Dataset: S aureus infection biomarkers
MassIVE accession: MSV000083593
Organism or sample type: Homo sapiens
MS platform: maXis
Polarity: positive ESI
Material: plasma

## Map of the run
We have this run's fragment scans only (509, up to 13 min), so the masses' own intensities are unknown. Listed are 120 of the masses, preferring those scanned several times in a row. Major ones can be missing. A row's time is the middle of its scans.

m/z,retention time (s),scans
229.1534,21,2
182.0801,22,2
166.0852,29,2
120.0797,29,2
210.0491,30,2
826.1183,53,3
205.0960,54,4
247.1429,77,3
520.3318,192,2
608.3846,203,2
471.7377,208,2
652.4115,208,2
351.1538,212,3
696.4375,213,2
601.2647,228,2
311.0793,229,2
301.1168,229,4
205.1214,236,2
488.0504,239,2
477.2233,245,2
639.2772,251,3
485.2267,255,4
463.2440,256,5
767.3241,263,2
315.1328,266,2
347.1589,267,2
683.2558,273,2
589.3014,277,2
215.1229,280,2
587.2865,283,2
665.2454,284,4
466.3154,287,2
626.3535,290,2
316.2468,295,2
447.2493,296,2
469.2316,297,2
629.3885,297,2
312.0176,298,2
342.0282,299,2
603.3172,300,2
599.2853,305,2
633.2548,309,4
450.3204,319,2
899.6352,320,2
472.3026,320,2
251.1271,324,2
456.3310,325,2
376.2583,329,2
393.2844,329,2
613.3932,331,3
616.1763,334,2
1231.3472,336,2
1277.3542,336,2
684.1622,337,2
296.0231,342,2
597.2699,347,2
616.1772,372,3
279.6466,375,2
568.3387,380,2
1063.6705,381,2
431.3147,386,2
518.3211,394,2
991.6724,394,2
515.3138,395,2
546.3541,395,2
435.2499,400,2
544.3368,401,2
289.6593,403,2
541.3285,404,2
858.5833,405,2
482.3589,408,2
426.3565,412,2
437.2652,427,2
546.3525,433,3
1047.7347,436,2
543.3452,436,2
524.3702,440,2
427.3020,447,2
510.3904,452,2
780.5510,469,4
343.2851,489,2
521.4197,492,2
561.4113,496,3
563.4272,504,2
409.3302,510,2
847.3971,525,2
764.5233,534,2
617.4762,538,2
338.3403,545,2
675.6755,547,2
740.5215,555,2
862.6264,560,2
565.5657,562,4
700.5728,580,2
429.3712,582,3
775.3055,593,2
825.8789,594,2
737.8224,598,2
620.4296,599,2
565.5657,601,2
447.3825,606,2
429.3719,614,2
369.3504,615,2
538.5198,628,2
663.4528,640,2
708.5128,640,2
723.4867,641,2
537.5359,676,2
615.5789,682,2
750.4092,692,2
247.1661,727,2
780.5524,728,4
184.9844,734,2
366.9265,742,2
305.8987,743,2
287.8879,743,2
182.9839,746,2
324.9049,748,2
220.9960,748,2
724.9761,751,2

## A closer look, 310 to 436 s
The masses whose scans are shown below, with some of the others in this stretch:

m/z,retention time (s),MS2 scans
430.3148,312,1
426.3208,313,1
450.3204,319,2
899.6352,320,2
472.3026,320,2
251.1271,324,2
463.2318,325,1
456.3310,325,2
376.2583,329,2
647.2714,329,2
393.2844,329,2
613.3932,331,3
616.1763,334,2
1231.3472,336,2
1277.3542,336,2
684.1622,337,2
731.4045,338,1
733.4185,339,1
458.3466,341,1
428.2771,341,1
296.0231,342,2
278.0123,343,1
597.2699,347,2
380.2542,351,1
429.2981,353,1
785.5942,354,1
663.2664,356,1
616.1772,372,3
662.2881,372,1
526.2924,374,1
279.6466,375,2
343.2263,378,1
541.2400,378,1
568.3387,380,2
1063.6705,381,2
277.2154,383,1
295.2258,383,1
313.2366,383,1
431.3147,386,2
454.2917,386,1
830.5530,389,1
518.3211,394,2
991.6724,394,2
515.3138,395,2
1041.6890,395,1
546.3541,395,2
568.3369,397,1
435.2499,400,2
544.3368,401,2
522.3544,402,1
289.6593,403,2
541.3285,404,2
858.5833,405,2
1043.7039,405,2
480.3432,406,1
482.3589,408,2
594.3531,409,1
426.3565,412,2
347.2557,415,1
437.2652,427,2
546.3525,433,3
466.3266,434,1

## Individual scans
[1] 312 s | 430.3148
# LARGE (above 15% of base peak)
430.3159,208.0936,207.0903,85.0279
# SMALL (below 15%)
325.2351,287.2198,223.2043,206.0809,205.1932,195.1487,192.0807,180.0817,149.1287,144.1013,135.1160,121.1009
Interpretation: Tentative composition C23H44NO6+. This scan alone may not settle the call.

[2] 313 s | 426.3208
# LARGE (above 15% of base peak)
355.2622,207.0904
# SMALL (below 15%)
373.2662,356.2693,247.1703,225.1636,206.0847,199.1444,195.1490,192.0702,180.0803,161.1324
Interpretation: Ion formula C24H44NO5+; adduct and structure open. This scan alone may not settle the call.

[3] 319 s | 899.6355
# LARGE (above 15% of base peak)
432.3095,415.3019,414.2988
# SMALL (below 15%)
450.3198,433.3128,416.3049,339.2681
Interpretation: Ion formula C52H87N2O10+; adduct and structure open. Confidence 1.00. Likely class: Steroids and steroid derivatives.
Peaks:
339.2681 C24H35O+
414.2988 C26H40NO3+
432.3095 C26H42NO4+

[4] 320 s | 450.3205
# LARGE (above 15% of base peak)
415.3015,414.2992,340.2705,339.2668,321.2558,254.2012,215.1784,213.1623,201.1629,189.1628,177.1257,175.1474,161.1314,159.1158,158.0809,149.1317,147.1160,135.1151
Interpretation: Ion formula C26H44NO5+; adduct and structure open. Confidence 1.00. Likely class: Steroids and steroid derivatives. Possibly formed in the source.
Peaks:
135.1151 C10H15+
147.1160 C11H15+
149.1317 C11H17+
158.0809 C7H12NO3+
159.1158 C12H15+
161.1314 C12H17+
175.1474 C13H19+
177.1257 C12H17O+
189.1628 C14H21+
201.1629 C15H21+
213.1623 C16H21+
215.1784 C16H23+
321.2558 C24H33+
339.2668 C24H35O+
414.2992 C26H40NO3+

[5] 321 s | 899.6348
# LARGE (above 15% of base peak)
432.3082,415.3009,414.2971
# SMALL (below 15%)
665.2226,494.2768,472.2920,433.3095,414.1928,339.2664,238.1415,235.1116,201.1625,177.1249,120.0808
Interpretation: Ion formula C52H87N2O10+; adduct and structure open. Confidence 1.00. Likely class: Steroids and steroid derivatives.
Peaks:
120.0808 C8H10N+
177.1249 C12H17O+
201.1625 C15H21+
238.1415 C13H20NO3+
339.2664 C24H35O+
414.2971 C26H40NO3+
432.3082 C26H42NO4+

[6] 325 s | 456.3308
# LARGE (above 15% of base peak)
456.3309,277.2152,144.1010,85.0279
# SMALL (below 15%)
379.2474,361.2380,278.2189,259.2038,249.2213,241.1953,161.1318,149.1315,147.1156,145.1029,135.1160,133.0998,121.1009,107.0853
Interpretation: Level 3: CAR 18:2;O2 | C25H45NO6 | [M+H]+.
Peaks:
85.0279 C4H5O2+
107.0853 C8H11+
121.1009 C9H13+
133.0998 C10H13+
135.1160 C10H15+
144.1010 C7H14NO2+
147.1156 C11H15+
149.1315 C11H17+
161.1318 C12H17+
241.1953 C18H25+
249.2213 C17H29O+
277.2152 C18H29O2+
361.2380 C22H33O4+
379.2474 C22H35O5+
456.3309 precursor

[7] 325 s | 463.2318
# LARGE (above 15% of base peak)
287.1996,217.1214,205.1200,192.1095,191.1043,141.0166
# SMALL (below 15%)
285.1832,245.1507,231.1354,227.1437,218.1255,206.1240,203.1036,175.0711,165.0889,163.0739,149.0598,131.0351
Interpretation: Ion formula C25H35O8+; adduct and structure open. Confidence 0.98.
Peaks:
141.0166 C6H5O4+
149.0598 C9H9O2+
163.0739 C10H11O2+
165.0889 C10H13O2+
191.1043 C12H15O2+
205.1200 C13H17O2+
217.1214 C14H17O2+
231.1354 C15H19O2+
245.1507 C16H21O2+
285.1832 C19H25O2+
287.1996 C19H27O2+

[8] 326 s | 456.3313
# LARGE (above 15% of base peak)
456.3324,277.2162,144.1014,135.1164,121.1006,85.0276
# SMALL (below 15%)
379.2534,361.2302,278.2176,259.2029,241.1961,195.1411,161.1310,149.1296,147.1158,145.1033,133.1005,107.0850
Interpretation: CAR 18:2;O2, C25H45NO6, [M+H]+; acylcarnitine by its class-specific fragments. The places of the oxygens and of any double bond are not determined.
Peaks:
85.0276 C4H5O2+
107.0850 C8H11+
121.1006 C9H13+
133.1005 C10H13+
135.1164 C10H15+
144.1014 C7H14NO2+
147.1158 C11H15+
161.1310 C12H17+
277.2162 C18H29O2+
456.3324 precursor

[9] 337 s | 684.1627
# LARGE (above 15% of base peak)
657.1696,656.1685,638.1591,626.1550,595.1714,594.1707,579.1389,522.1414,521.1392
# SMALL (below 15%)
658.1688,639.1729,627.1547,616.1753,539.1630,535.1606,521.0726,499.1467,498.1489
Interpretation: Mass differences fit CO to 656.1685, CH2O2 to 638.1591.

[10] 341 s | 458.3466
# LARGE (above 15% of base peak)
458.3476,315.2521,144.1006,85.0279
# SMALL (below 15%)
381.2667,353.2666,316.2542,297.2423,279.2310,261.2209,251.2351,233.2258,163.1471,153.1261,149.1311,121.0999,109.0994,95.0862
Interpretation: Level 3: CAR 18:1;O2 | C25H47NO6 | [M+H]+. Only the carbons, unsaturation and extra oxygens of the chain are known.
Peaks:
85.0279 C4H5O2+
95.0862 C7H11+
109.0994 C8H13+
121.0999 C9H13+
144.1006 C7H14NO2+
149.1311 C11H17+
153.1261 C10H17O+
163.1471 C12H19+
233.2258 C17H29+
251.2351 C17H31O+
279.2310 C18H31O2+
297.2423 C18H33O3+
315.2521 C18H35O4+
353.2666 C21H37O4+
458.3476 precursor

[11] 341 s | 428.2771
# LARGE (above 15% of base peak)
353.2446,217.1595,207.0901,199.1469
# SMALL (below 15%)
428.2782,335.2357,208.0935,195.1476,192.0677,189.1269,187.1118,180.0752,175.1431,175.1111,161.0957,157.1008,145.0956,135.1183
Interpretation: Ion formula C26H38NO4+; adduct and structure open. This scan alone may not settle the call.

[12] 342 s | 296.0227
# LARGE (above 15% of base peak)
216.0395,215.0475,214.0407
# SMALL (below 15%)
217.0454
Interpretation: Likely Diclofenac, O=C(O)Cc1ccccc1Nc1c(Cl)cccc1Cl (C14H11Cl2NO2, [M+H]+). Confidence 0.89. Likely class: Benzene and substituted derivatives.
Chance of each structure for C14H11Cl2NO2 [M+H]+:
0.89 Diclofenac, O=C(O)Cc1ccccc1Nc1c(Cl)cccc1Cl
0.05 2-[3-amino-2-(2,6-dichlorophenyl)phenyl]acetic acid, Nc1cccc(CC(=O)O)c1-c1c(Cl)cccc1Cl
0.06 none of these
Peaks:
214.0407 C13H9ClN+

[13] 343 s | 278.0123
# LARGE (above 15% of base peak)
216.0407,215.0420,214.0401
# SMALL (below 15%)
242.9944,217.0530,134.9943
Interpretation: Appears at about the same time as scan 12, and the two masses fit one molecule, C14H11Cl2NO2, as [M+H]+ there and [M+H-H2O]+ here. So this ion is probably C14H10Cl2NO+.
Chance of each structure:
0.41 1-(2,6-Dichlorophenyl)-2-indolinone, Oc1cc2ccccc2n1-c1c(Cl)cccc1Cl as [M+H]+
0.06 Diclofenac, O=C(O)Cc1ccccc1Nc1c(Cl)cccc1Cl as [M+H-H2O]+
0.53 none of these
Peaks:
214.0401 C13H9ClN+

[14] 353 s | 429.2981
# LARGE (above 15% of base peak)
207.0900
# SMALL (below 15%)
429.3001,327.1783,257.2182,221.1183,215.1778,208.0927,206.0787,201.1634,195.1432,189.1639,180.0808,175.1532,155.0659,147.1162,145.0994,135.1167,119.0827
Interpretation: Fragments with one fitting formula: 147.1162 C11H15+, 135.1167 C10H15+.

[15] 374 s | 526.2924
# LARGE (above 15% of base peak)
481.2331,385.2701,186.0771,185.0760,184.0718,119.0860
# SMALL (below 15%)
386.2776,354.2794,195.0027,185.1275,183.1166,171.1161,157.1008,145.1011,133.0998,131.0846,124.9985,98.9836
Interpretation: Ion formula C27H45NO7P+; adduct and structure open. Confidence 1.00. Likely class: Glycerophospholipids.
Peaks:
98.9836 H4O4P+
119.0860 C9H11+
124.9985 C2H6O4P+
131.0846 C10H11+
133.0998 C10H13+
145.1011 C11H13+
157.1008 C12H13+
171.1161 C13H15+
183.1166 C14H15+
184.0718 C5H15NO4P+
195.0027 C5H8O6P+
354.2794 C24H36NO+
386.2776 C21H41NO3P+
481.2331 C25H38O7P+

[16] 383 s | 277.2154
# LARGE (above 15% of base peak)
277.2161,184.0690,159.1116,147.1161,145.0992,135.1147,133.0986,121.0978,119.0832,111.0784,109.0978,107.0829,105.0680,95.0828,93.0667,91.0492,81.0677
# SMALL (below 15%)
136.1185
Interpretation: Ion formula C18H29O2+; adduct and structure open. This ion alone may not settle the call. Much of the strong signal is not assigned to this ion.

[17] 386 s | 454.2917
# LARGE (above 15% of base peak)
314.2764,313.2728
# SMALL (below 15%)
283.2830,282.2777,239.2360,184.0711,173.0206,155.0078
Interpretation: [M+H]+ of LPE 16:0, C21H44NO7P (rule-based lipid annotation). The spectrum gives chain length, not branching or attachment site.
Peaks:
282.2777 C18H36NO+
313.2728 C19H37O3+

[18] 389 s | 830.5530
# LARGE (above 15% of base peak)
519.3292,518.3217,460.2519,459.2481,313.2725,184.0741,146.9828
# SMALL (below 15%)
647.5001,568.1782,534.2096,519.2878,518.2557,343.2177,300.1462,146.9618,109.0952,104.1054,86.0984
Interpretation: C42H82NNaO11P+; most likely C42H82NO11P as [M+Na]+. No structure assigned. Confidence 0.74.
Chance of each structure for C42H82NO11P [M+Na]+:
0.38 CCCCCCCCCCCCCCCC(=O)OCC(COP(=O)([O-])OCC[N+](C)(C)C)OC(=O)CCCCCCCC1OOC(CCCCCCCC)O1
0.62 none of these
Peaks:
104.1054 C5H14NO+
146.9828 C4H4O4P+
313.2725 C19H37O3+
519.2878 C22H48O11P+

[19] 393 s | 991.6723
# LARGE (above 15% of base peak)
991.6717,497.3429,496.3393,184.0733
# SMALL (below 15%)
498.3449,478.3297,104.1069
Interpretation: Ion formula C48H101N2O14P2+; adduct and structure open. Confidence 0.98. Likely class: Glycerophospholipids.
Peaks:
104.1069 C5H14NO+
991.6717 precursor

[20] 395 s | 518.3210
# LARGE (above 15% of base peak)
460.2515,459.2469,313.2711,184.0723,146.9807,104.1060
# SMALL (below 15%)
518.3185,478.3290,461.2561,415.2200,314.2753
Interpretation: C24H50NO7P, [M+Na]+: LPC 16:0 or an isomer (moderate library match). Belongs to lysophosphatidylcholine.
Peaks:
104.1060 C5H14NO+
146.9807 C2H5NaO4P+
313.2711 C19H37O3+
415.2200 C19H37NaO6P+
459.2469 C21H41NaO7P+
518.3185 precursor

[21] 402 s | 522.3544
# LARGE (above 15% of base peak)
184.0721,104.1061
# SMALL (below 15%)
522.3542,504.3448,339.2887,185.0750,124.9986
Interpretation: Level 3: LPC 18:1 | C26H52NO7P | [M+H]+.
Peaks:
104.1061 C5H14NO+
124.9986 C2H6O4P+
184.0721 C5H15NO4P+
522.3542 precursor

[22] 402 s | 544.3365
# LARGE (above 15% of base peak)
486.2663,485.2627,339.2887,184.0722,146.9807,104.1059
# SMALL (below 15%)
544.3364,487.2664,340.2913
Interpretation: Elutes with scan 21, and the two masses fit one molecule, C26H52NO7P, as [M+H]+ there and [M+Na]+ here. That would make the ion C26H52NNaO7P+.
Peaks:
104.1059 C5H14NO+
146.9807 C2H5NaO4P+
339.2887 C21H39O3+
485.2627 C23H43NaO7P+
544.3364 precursor

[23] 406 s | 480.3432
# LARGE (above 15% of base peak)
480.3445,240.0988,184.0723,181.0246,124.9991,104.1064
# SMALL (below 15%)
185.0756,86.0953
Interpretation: Ion formula C24H51NO6P+; adduct and structure open. Confidence 1.00. Likely class: Glycerophospholipids.
Peaks:
86.0953 C5H12N+
104.1064 C5H14NO+
124.9991 C2H6O4P+
181.0246 C5H10O5P+
184.0723 C5H15NO4P+
480.3445 precursor

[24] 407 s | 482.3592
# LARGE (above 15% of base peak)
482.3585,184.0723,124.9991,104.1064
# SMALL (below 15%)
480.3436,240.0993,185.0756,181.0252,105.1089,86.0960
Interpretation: Tentative: LPC O-16:0 (C24H52NO6P, [M+H]+). The spectrum gives chain length, not branching or attachment site. Belongs to ether lysophosphatidylcholine.
Peaks:
86.0960 C5H12N+
104.1064 C5H14NO+
124.9991 C2H6O4P+
184.0723 C5H15NO4P+
482.3585 precursor

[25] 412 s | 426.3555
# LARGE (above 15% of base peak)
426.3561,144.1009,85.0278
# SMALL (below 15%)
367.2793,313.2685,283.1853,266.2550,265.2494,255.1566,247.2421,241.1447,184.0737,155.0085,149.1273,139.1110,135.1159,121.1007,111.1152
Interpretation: Lipid: CAR 18:1 (C25H47NO4, [M+H]+).
Peaks:
85.0278 C4H5O2+
111.1152 C8H15+
121.1007 C9H13+
135.1159 C10H15+
139.1110 C9H15O+
144.1009 C7H14NO2+
247.2421 C18H31+
255.1566 C14H23O4+
265.2494 C18H33O+
367.2793 C22H39O4+
426.3561 precursor

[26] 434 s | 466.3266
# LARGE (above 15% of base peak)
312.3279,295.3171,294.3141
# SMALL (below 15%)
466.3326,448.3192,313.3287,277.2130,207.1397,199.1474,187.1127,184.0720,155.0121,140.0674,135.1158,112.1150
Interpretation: C23H49NO6P+; most likely C23H48NO6P as [M+H]+. No structure assigned. Confidence 0.95. Likely class: Glycerophospholipids.
Chance of each structure for C23H48NO6P [M+H]+:
0.09 CCCCCCCCC=CCCCCCCCCNCCOP(=O)(O)OCC(O)CO (in silico)
0.91 none of these
Peaks:
135.1158 C10H15+
184.0720 C5H15NO4P+
294.3141 C20H40N+
448.3192 C23H47NO5P+

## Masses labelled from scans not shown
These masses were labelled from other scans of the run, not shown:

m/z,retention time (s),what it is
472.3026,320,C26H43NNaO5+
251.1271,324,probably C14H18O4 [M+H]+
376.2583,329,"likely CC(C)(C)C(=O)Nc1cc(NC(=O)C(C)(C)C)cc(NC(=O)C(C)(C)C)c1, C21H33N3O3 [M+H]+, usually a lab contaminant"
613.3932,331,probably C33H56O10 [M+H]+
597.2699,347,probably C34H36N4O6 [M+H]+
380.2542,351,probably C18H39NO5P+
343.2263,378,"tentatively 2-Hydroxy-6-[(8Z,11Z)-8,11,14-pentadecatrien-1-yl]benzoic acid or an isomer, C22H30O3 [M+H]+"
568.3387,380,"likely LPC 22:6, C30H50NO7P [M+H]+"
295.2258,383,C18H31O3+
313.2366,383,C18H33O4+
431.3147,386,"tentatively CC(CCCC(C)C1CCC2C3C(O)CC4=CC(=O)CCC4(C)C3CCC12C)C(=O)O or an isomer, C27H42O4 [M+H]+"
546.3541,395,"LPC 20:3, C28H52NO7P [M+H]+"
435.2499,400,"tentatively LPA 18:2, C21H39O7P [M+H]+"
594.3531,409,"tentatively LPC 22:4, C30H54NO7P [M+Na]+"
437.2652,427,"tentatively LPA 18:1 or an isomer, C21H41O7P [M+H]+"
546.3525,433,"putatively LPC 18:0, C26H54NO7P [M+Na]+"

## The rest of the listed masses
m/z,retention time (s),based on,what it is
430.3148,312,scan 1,tentatively C23H44NO6+
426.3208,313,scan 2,probably C24H44NO5+
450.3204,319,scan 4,C26H44NO5+
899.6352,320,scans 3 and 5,C52H87N2O10+
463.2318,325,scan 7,C25H35O8+
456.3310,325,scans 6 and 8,"CAR 18:2;O2, C25H45NO6 [M+H]+"
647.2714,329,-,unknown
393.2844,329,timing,"probably [M+NH4]+ of the molecule that gives 376.2583 (C21H33N3O3), usually a lab contaminant"
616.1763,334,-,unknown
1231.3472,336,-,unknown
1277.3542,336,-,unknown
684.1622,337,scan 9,unknown
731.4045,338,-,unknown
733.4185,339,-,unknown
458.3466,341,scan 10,"CAR 18:1;O2, C25H47NO6 [M+H]+"
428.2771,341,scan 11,probably C26H38NO4+
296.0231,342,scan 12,"likely Diclofenac, C14H11Cl2NO2 [M+H]+"
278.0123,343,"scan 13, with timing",probably [M+H-H2O]+ of the molecule that gives 296.0231 (likely Diclofenac)
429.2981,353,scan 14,unknown
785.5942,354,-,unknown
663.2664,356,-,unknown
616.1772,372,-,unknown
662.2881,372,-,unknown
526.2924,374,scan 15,C27H45NO7P+
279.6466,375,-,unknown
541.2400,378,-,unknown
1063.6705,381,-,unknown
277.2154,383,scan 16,probably C18H29O2+ (the spectrum may be mixed)
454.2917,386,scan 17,"LPE 16:0, C21H44NO7P [M+H]+"
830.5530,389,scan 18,probably C42H82NO11P [M+Na]+
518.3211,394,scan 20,"tentatively LPC 16:0 or an isomer, C24H50NO7P [M+Na]+"
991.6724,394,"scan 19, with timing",probably [2M+H]+ of the molecule that gives 518.3211 (tentatively LPC 16:0 or an isomer)
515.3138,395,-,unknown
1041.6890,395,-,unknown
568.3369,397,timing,probably [M+Na]+ of the molecule that gives 546.3541 (LPC 20:3)
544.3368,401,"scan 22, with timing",probably [M+Na]+ of the molecule that gives 522.3544 (LPC 18:1)
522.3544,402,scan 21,"LPC 18:1, C26H52NO7P [M+H]+"
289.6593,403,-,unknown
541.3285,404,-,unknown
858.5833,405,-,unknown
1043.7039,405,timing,probably [2M+H]+ of the molecule that gives 522.3544 (LPC 18:1)
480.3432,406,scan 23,C24H51NO6P+
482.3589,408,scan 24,"tentatively LPC O-16:0 or an isomer, C24H52NO6P [M+H]+"
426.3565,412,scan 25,"CAR 18:1, C25H47NO4 [M+H]+"
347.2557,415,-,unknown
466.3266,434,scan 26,probably C23H48NO6P [M+H]+

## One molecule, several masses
- At 329 s, 2 masses probably come from one molecule, likely CC(C)(C)C(=O)Nc1cc(NC(=O)C(C)(C)C)cc(NC(=O)C(C)(C)C)c1 (C21H33N3O3), usually a lab contaminant: 376.2583 [M+H]+ and 393.2844 [M+NH4]+.
- At 342 s, 2 masses probably come from one molecule, likely Diclofenac (C14H11Cl2NO2): 296.0231 [M+H]+ and 278.0123 [M+H-H2O]+.
- At 394 s, 2 masses probably come from one molecule, tentatively LPC 16:0 or an isomer (C24H50NO7P): 518.3211 [M+Na]+ and 991.6724 [2M+H]+.
- At 395 s, 2 masses probably come from one molecule, LPC 20:3 (C28H52NO7P): 546.3541 [M+H]+ and 568.3369 [M+Na]+.
- At 402 s, 3 masses probably come from one molecule, LPC 18:1 (C26H52NO7P): 522.3544 [M+H]+, 544.3368 [M+Na]+ and 1043.7039 [2M+H]+.